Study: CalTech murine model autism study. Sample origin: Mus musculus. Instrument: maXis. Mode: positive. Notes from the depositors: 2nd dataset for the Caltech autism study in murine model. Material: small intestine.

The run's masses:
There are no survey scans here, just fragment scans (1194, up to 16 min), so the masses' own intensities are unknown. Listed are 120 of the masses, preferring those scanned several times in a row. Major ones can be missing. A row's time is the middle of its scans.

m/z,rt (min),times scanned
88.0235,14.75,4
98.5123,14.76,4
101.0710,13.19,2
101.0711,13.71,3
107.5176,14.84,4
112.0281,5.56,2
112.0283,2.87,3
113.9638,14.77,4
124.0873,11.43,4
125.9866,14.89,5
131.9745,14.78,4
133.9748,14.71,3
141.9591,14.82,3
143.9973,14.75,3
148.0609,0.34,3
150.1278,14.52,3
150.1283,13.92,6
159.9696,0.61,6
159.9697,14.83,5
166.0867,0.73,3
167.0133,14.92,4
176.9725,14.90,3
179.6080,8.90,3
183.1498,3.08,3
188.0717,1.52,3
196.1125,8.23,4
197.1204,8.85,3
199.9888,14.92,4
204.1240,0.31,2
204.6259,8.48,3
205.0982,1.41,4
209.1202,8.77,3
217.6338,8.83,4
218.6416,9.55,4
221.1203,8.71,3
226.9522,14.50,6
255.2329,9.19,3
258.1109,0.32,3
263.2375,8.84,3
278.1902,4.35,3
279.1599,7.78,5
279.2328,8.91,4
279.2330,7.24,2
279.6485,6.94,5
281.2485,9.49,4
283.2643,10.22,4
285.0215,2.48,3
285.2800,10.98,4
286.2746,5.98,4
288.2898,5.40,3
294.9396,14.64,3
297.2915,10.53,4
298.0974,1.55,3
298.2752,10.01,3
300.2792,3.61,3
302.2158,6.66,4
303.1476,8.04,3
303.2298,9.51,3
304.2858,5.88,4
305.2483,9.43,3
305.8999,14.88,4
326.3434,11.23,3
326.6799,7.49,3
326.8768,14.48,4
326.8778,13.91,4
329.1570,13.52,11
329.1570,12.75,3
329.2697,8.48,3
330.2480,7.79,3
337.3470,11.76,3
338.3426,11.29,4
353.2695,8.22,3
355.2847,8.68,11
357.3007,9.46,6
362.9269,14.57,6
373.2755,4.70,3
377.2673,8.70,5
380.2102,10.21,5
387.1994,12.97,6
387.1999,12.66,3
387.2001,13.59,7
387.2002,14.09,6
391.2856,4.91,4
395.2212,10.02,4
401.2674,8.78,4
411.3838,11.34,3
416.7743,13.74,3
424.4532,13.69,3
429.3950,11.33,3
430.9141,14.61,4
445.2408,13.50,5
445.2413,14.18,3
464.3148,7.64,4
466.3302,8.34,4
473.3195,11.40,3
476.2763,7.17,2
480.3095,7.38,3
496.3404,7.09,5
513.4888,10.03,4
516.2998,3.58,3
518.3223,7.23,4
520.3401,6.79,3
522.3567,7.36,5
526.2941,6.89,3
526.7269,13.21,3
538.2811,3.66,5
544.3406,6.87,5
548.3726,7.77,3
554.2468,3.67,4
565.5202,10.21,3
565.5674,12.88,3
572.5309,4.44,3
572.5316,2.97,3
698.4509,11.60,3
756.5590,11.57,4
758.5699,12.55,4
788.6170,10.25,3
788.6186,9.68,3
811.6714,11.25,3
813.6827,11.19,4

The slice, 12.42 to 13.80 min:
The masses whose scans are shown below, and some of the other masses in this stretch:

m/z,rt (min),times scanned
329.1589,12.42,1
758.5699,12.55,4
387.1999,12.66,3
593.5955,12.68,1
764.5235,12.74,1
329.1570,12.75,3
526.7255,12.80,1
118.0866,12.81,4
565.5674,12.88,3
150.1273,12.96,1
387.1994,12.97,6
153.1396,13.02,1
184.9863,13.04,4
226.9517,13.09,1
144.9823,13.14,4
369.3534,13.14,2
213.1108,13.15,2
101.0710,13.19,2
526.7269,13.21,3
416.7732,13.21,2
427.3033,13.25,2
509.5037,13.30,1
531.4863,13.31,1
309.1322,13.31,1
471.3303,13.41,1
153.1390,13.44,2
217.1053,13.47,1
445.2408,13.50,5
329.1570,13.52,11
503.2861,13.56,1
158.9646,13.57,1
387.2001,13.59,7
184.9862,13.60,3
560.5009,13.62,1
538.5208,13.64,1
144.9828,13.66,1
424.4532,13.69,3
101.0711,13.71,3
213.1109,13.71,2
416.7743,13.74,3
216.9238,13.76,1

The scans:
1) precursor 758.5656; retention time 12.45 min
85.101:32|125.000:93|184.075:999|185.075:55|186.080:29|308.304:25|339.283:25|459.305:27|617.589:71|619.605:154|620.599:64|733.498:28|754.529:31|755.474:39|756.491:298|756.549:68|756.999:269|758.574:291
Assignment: [M+H]+ of PC 34:2, C42H80NO8P (rule-based lipid annotation).
Fragment ions:
- 125.000: C2H6O4P+
- 617.589: C41H77O3+
- 619.605: C41H79O3+
- 620.599: C40H78NO3+
- 758.574: C42H81NO8P+ (precursor)

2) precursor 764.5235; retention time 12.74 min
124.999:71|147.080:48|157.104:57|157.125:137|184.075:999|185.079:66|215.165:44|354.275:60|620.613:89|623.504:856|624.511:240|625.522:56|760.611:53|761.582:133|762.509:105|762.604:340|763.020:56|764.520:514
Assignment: Composition C43H75NO8P+; not identified further. Estimated probability 0.99.
Fragment ions:
- 124.999: C2H6O4P+
- 147.080: C10H11O+
- 184.075: C12H10NO+
- 215.165: C12H23O3+
- 354.275: C17H41NO4P+
- 623.504: C41H67O4+
- 624.511: C37H71NO4P+
- 625.522: C41H69O4+
- 764.520: C43H75NO8P+ (precursor)

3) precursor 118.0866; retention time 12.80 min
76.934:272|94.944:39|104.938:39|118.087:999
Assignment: Tentative composition C5H12NO2+. This scan alone may not settle the call.

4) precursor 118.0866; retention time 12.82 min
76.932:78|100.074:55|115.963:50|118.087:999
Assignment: Tentative composition C5H12NO2+. This scan alone may not settle the call.

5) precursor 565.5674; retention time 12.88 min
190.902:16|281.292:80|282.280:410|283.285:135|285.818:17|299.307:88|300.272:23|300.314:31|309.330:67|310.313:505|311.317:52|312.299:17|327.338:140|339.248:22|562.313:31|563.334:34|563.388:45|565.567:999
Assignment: Composition C36H73N2O2+; not identified further. This scan alone may not settle the call.

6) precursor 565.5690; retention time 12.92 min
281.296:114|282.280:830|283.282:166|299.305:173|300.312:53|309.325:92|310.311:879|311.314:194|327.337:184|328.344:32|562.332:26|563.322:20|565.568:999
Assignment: [M+H]+ of C36H72N2O2; a weak lead is N-[2-(hexadecanoylamino)ethyl]octadecanamide, CCCCCCCCCCCCCCCCCC(=O)NCCNC(=O)CCCCCCCCCCCCCCC or something close to it. Estimated probability 0.55.
Fragment ions:
- 281.296: C18H37N2+
- 282.280: C18H36NO+
- 299.305: C18H39N2O+
- 309.325: C20H41N2+
- 310.311: C20H40NO+
- 327.337: C20H43N2O+
- 565.568: C36H73N2O2+ (precursor)

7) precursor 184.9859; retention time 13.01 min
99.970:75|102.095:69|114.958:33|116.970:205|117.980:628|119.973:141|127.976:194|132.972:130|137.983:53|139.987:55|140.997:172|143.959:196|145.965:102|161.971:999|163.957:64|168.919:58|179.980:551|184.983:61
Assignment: Likely inorganic or metal-containing ion. Estimated probability 0.80.

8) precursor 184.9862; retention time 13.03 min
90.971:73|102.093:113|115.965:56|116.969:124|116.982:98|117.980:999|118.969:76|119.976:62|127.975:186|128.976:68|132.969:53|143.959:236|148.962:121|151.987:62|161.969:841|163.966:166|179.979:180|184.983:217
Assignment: Likely inorganic or metal-containing ion. Estimated probability 0.80.

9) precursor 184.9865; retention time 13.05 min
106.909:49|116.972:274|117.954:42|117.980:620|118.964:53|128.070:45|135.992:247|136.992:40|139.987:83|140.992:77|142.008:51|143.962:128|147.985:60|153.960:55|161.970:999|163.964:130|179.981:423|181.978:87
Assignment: Likely inorganic or metal-containing ion. Estimated probability 0.80.

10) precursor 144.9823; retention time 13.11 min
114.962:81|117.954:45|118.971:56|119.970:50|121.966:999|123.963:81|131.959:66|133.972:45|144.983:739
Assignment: Likely inorganic or metal-containing ion. Estimated probability 0.80.

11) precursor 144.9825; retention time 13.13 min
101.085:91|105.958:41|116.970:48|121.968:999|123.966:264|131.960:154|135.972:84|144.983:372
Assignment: Likely inorganic or metal-containing ion. Estimated probability 0.80.

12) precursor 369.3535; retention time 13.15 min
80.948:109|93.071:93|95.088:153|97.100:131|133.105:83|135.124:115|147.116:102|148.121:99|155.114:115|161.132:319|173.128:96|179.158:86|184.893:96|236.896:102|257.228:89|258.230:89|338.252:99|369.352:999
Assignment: Composition C27H45+; not identified further. This scan alone may not settle the call.

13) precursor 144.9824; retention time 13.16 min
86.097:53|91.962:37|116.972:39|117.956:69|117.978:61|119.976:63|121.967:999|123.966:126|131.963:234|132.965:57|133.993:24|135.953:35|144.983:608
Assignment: Likely inorganic or metal-containing ion. Estimated probability 0.80.

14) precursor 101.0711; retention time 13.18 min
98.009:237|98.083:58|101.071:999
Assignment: Tentative composition C4H9N2O+.

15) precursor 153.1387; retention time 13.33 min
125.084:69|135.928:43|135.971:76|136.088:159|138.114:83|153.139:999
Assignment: Tentative composition C9H17N2+.

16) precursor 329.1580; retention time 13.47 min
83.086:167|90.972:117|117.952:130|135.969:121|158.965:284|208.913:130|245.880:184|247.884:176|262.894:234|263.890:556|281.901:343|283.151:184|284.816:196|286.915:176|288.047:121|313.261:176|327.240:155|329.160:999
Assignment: Losses from the precursor: CH2O2 to 283.151. Formula: undetermined. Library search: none.

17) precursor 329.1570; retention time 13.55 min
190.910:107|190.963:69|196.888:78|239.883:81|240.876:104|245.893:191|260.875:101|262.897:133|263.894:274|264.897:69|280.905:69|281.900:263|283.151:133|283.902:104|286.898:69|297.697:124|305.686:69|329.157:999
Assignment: Losses from the precursor: CH2O2 to 283.151. Formula: undetermined. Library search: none.

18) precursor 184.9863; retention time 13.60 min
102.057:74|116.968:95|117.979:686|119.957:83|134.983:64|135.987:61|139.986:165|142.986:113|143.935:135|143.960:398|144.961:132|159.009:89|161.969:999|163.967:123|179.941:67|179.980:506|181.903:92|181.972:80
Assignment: Likely inorganic or metal-containing ion. Estimated probability 0.80.

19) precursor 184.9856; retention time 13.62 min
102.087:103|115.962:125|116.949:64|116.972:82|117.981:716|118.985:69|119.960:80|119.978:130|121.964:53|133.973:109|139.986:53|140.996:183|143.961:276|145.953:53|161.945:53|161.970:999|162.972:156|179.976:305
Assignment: Likely inorganic or metal-containing ion. Estimated probability 0.80.

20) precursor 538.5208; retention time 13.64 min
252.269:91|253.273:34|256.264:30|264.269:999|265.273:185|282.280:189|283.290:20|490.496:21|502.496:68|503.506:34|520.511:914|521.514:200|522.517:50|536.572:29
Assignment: Cer 18:1;O2/16:0, C34H67NO3, [M+H]+; ceramide by its class-specific fragments. Double-bond positions are not determined.
Fragment ions:
- 252.269: C17H34N+
- 264.269: C18H34N+
- 282.280: C18H36NO+
- 502.496: C34H64NO+ (2 H2O lost)
- 520.511: C34H66NO2+ (H2O lost)

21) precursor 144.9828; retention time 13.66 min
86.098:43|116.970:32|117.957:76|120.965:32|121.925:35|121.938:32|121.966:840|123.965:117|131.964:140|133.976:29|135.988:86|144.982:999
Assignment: Likely inorganic or metal-containing ion. Estimated probability 0.80.

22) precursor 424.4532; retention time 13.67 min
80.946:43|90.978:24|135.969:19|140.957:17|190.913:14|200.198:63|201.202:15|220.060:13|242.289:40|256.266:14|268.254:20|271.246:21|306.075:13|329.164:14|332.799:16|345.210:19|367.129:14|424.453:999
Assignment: Tentative composition C28H58NO+. This scan alone may not settle the call.

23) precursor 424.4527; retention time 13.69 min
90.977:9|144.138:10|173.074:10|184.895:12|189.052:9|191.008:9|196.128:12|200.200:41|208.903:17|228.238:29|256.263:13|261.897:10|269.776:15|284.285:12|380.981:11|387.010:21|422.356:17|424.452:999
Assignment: Tentative composition C28H58NO+. This scan alone may not settle the call.

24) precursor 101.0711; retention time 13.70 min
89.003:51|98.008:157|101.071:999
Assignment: Tentative composition C4H9N2O+. This scan alone may not settle the call.

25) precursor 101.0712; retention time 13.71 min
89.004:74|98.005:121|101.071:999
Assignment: Tentative composition C4H9N2O+. This scan alone may not settle the call.

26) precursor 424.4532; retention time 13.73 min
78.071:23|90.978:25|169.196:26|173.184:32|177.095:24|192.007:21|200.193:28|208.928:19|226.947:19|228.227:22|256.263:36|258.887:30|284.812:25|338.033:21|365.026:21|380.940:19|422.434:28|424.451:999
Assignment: Tentative composition C28H58NO+. This scan alone may not settle the call.

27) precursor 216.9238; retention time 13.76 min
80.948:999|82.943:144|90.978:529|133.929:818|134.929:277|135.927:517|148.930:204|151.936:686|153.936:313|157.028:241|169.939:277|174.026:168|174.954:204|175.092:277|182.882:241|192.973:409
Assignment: Likely inorganic or metal-containing ion. Estimated probability 0.80.

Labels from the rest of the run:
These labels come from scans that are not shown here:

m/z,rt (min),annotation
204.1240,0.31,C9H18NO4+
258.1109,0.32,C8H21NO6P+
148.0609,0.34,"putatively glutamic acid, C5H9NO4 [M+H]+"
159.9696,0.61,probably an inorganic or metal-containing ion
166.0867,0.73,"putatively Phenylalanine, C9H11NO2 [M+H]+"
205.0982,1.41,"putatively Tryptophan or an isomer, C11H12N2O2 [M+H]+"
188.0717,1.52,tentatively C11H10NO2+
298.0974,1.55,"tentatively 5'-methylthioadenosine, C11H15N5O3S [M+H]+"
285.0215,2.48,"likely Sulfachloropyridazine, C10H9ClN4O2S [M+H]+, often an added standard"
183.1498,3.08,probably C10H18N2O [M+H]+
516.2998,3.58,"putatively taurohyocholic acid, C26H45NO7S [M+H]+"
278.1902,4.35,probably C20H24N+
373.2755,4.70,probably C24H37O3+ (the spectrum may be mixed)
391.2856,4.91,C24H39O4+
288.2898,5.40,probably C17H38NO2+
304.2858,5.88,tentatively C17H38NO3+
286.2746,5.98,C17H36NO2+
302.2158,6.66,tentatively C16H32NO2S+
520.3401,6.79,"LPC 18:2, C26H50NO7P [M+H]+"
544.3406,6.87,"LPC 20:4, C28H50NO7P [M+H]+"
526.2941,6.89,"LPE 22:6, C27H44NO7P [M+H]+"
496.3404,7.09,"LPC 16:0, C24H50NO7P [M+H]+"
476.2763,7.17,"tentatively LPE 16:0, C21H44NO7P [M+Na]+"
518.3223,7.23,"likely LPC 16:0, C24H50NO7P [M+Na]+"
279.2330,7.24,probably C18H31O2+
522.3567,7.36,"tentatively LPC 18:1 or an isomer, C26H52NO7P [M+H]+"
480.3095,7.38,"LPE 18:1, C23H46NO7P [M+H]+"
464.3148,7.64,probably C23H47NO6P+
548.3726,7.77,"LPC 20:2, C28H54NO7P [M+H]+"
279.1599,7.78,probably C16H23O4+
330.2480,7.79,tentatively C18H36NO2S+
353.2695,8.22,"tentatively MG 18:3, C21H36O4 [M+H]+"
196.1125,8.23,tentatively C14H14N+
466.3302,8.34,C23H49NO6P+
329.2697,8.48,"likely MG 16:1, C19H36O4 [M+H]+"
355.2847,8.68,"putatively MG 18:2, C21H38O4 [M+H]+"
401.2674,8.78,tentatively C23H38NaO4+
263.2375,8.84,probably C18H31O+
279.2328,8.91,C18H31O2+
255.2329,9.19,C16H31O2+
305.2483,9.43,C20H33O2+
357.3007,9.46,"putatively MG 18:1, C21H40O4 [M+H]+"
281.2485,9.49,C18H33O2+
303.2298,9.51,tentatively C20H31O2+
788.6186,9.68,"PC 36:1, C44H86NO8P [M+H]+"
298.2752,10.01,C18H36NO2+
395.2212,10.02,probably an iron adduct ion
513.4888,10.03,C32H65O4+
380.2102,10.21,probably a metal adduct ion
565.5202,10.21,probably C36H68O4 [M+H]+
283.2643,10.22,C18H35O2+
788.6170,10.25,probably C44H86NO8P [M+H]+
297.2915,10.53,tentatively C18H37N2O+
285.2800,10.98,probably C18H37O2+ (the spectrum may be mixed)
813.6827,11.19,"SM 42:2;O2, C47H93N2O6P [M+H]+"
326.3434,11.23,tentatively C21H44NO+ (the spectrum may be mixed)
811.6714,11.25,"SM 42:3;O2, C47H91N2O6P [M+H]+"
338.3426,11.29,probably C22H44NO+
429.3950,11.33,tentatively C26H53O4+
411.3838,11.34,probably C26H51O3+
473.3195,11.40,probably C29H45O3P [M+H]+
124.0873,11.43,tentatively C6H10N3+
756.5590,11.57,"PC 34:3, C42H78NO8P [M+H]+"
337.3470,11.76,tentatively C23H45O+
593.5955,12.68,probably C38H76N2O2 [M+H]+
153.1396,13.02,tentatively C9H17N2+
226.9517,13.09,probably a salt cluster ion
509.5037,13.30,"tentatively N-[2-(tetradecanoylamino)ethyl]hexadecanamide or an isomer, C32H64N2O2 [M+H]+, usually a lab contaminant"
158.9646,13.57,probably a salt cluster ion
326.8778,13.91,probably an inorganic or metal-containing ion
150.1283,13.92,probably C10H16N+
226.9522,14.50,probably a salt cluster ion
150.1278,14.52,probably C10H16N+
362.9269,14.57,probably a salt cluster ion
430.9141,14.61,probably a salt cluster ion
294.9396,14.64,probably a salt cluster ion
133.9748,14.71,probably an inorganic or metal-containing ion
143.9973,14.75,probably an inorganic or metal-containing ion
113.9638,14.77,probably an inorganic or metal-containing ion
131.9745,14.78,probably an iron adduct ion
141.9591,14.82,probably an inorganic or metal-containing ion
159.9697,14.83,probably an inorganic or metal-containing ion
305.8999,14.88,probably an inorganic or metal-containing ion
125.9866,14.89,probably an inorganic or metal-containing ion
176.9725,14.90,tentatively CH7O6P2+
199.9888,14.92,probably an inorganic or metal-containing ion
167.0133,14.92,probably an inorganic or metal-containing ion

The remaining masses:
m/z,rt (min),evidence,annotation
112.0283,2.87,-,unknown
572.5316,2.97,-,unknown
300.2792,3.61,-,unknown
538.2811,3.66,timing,probably [M+Na]+ of the molecule that gives 516.2998 (putatively taurohyocholic acid)
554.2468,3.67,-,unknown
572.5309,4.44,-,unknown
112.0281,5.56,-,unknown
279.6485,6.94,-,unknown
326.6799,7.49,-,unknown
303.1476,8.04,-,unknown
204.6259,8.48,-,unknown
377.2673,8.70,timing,probably [M+Na]+ of the molecule that gives 355.2847 (putatively MG 18:2)
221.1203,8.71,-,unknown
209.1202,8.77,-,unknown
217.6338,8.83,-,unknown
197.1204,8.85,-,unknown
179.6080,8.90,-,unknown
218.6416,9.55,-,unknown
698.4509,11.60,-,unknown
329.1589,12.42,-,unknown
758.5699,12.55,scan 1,"PC 34:2, C42H80NO8P [M+H]+"
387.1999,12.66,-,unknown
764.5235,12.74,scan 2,C43H75NO8P+
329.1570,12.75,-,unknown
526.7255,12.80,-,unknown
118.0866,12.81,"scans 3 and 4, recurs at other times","tentatively C5H12NO2+ (perhaps background, or a peak's tail)"
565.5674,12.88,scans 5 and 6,"tentatively N-[2-(hexadecanoylamino)ethyl]octadecanamide or an isomer, C36H72N2O2 [M+H]+, usually a lab contaminant"
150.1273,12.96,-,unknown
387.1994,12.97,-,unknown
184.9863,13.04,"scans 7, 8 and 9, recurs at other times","probably an inorganic or metal-containing ion (perhaps background, or a peak's tail)"
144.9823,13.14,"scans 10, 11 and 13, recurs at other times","probably an inorganic or metal-containing ion (perhaps background, or a peak's tail)"
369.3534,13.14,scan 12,probably C27H45+
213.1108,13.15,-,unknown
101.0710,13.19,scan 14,tentatively C4H9N2O+
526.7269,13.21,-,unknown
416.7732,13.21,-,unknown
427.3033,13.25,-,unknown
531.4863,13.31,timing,"probably [M+Na]+ of the molecule that gives 509.5037 (C32H64N2O2), usually a lab contaminant"
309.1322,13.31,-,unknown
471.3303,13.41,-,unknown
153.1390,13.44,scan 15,tentatively C9H17N2+
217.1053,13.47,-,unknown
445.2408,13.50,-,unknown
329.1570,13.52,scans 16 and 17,unknown
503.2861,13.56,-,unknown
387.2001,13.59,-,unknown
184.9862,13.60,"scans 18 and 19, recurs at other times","probably an inorganic or metal-containing ion (perhaps background, or a peak's tail)"
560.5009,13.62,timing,probably [M+Na]+ of the molecule that gives 538.5208 (Cer 18:1;O2/16:0)
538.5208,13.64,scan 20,"Cer 18:1;O2/16:0, C34H67NO3 [M+H]+"
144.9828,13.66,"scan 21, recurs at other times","probably an inorganic or metal-containing ion (perhaps background, or a peak's tail)"
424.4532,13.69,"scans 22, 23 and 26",tentatively C28H58NO+
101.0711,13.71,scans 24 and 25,tentatively C4H9N2O+
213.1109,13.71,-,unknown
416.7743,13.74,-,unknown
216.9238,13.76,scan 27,probably an inorganic or metal-containing ion
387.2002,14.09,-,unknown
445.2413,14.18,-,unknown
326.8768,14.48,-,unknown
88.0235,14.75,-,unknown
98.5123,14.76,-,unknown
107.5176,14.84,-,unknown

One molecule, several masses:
- At 3.58 min, 2 masses probably come from one molecule, putatively taurohyocholic acid (C26H45NO7S): 516.2998 [M+H]+ and 538.2811 [M+Na]+.
- At 8.68 min, 2 masses probably come from one molecule, putatively MG 18:2 (C21H38O4): 355.2847 [M+H]+ and 377.2673 [M+Na]+.
- At 13.30 min, 2 masses probably come from one molecule, tentatively N-[2-(tetradecanoylamino)ethyl]hexadecanamide or an isomer (C32H64N2O2), usually a lab contaminant: 509.5037 [M+H]+ and 531.4863 [M+Na]+.
- At 13.64 min, 2 masses probably come from one molecule, Cer 18:1;O2/16:0 (C34H67NO3): 538.5208 [M+H]+ and 560.5009 [M+Na]+.